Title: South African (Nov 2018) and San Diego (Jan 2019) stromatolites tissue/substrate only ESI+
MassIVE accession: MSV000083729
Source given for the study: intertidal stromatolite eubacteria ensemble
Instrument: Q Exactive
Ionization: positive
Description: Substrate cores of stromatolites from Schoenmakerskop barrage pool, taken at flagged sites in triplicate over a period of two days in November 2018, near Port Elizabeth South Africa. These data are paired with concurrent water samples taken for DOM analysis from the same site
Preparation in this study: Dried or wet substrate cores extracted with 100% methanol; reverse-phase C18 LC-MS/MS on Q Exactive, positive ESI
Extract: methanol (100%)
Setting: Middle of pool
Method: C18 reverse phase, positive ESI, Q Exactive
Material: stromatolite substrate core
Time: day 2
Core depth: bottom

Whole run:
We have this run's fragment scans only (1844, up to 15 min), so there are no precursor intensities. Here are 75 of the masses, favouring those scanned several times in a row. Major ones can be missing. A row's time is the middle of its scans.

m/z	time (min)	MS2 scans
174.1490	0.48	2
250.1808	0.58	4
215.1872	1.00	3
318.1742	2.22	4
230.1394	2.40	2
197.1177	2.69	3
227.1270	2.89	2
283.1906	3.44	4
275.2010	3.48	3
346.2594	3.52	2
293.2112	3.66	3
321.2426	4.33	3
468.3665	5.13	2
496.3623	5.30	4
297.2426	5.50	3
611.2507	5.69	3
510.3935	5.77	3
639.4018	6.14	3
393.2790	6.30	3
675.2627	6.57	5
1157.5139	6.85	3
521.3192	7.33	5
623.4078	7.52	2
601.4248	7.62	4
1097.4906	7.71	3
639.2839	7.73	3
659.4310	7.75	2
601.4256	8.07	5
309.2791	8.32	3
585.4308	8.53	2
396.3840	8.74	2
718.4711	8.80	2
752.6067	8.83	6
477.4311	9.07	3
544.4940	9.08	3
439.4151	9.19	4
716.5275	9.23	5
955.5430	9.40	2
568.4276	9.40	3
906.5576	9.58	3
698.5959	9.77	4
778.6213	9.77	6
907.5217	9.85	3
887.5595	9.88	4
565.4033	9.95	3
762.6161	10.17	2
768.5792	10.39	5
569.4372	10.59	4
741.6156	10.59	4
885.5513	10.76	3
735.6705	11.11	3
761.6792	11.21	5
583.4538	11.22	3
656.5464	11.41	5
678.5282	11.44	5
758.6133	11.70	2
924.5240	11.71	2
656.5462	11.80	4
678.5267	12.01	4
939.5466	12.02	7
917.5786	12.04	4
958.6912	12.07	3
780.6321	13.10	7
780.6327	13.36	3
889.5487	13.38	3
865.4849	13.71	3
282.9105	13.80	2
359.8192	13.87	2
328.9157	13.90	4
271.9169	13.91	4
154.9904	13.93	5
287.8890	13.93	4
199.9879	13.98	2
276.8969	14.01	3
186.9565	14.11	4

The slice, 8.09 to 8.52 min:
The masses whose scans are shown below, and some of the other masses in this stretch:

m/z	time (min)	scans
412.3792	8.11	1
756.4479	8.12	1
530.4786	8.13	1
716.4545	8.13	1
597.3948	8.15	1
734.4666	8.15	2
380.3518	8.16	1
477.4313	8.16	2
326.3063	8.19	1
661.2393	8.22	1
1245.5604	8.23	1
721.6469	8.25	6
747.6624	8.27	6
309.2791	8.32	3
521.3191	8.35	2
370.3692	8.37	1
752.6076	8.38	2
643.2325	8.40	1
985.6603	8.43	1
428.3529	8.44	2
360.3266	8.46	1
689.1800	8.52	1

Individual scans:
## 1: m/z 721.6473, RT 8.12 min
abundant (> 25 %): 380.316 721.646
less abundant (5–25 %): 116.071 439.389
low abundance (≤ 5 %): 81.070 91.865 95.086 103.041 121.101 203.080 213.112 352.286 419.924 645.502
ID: By mass alone: 121.101 C9H13+, 116.071 C5H10NO2+, 95.086 C7H11+, 81.070 C6H9+. Candidate ion formulas, none certain: C44H85N2O5+, score 0.27. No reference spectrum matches.

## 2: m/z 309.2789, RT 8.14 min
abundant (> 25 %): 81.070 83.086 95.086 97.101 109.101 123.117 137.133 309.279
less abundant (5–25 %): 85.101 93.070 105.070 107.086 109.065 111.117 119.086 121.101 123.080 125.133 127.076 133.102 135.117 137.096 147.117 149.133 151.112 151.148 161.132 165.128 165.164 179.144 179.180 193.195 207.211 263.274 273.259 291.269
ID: The ion is C20H37O2+. (p = 1.00)

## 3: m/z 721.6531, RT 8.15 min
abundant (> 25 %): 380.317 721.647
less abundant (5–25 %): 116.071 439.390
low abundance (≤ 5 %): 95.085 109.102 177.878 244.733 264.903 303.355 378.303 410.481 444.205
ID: By mass alone: 116.071 C5H10NO2+, 109.102 C8H13+, 95.085 C7H11+. No formula scored well. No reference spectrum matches.

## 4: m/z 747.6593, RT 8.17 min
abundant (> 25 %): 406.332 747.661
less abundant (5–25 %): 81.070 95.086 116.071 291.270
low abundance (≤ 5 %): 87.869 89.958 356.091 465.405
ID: By mass alone: 116.071 C5H10NO2+, 95.086 C7H11+, 81.070 C6H9+. Candidate ion formulas, none certain: C46H87N2O5+, score 0.16. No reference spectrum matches.

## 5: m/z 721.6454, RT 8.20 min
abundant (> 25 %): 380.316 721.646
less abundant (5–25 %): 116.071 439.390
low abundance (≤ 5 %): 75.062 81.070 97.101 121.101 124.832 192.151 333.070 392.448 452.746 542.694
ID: By mass alone: 121.101 C9H13+, 116.071 C5H10NO2+, 97.101 C7H13+, 81.070 C6H9+. Candidate ion formulas, none certain: C44H85N2O5+, score 0.44. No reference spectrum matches.

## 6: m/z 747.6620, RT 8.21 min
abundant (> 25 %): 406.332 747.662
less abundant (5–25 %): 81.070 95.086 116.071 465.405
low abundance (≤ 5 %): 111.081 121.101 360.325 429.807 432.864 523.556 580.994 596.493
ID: By mass alone: 121.101 C9H13+, 116.071 C5H10NO2+, 111.081 C7H11O+, 95.086 C7H11+, 81.070 C6H9+. Candidate ion formulas, none certain: C46H87N2O5+, score 0.46. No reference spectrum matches.

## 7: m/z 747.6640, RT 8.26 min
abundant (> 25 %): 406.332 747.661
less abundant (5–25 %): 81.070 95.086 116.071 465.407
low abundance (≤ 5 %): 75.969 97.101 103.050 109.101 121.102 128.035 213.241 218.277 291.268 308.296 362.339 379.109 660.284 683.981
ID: By mass alone: 116.071 C5H10NO2+, 109.101 C8H13+, 97.101 C7H13+, 95.086 C7H11+, 81.070 C6H9+. Candidate ion formulas, none certain: C46H87N2O5+, score 0.13. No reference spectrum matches.

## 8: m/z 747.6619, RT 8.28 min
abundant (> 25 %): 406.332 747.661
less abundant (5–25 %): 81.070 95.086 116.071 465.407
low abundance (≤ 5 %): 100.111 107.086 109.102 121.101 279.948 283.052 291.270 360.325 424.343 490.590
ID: By mass alone: 121.101 C9H13+, 116.071 C5H10NO2+, 109.102 C8H13+, 95.086 C7H11+, 81.070 C6H9+. Candidate ion formulas, none certain: C46H87N2O5+, score 0.48. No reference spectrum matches.

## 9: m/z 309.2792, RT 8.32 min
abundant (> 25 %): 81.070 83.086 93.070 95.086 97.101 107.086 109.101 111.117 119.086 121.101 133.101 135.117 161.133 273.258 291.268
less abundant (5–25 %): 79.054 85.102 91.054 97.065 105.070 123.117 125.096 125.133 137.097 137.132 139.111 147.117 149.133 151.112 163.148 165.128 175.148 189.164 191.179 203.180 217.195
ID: The ion is C20H37O2+. (p = 1.00) Likely class: Fatty Acyls.

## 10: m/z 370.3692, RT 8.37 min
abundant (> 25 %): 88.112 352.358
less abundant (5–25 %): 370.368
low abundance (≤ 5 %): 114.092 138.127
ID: The ion is C23H48NO2+. (p = 0.95)

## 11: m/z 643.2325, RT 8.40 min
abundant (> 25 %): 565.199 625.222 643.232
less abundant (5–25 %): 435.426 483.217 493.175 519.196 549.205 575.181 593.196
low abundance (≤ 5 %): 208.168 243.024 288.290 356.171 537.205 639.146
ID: Losses from the precursor: H2O to 625.222. Candidate ion formulas, none certain: C26H40N2NaO15+, score 0.12. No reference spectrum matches.

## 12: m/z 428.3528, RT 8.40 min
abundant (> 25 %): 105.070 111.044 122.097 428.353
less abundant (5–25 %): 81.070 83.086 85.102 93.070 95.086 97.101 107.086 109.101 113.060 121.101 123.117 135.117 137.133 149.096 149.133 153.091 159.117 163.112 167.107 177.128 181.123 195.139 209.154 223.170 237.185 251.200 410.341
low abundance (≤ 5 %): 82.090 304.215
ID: C28H46NO2+; most likely C28H45NO2 as [M+H]+. No structure assigned. (p = 0.78)

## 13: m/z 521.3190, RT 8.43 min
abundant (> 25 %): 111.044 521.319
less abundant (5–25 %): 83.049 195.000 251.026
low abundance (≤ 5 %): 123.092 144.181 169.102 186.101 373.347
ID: By mass alone: 111.044 C6H7O2+, 83.049 C5H7O+. Candidate ion formulas, none certain: C23H45N4O9+, score 0.11. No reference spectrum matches.

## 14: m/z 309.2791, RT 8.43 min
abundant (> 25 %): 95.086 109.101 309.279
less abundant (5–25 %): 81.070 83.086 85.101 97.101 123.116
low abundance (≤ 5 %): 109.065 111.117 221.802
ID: The ion is C20H37O2+. (p = 1.00)

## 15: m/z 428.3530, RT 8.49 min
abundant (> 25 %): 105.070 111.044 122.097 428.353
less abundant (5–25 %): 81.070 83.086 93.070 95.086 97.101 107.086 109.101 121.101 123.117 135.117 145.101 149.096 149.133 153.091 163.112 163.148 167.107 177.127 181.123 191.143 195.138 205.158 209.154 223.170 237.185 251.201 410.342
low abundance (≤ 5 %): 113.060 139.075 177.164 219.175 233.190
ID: The ion is C28H46NO2+. (p = 0.99)

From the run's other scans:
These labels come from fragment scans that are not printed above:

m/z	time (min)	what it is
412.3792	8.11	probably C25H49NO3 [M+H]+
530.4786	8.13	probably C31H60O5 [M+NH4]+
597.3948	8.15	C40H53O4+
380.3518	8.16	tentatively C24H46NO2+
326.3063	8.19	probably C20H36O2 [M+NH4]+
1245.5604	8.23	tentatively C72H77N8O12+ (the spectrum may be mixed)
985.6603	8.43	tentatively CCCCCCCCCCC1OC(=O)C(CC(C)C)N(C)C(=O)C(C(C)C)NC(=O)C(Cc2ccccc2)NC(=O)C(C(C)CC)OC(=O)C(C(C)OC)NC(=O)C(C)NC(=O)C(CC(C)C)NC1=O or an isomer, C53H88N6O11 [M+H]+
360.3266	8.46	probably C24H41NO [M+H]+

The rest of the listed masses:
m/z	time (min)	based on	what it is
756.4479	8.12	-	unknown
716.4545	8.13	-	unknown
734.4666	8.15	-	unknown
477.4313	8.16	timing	probably [M+H-2H2O]+ of the molecule that gives 530.4786 (C31H60O5)
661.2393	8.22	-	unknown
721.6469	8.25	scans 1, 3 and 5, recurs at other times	unknown (perhaps background, or a peak's tail)
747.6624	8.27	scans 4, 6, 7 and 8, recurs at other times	unknown (perhaps background, or a peak's tail)
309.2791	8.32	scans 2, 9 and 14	C20H37O2+
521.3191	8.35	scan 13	unknown
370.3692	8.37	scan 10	C23H48NO2+
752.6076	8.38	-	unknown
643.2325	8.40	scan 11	unknown
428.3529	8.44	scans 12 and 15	probably C28H45NO2 [M+H]+
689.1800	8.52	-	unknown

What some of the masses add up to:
- At 8.13 min, 2 masses probably come from one molecule, C31H60O5: 530.4786 [M+NH4]+ and 477.4313 [M+H-2H2O]+.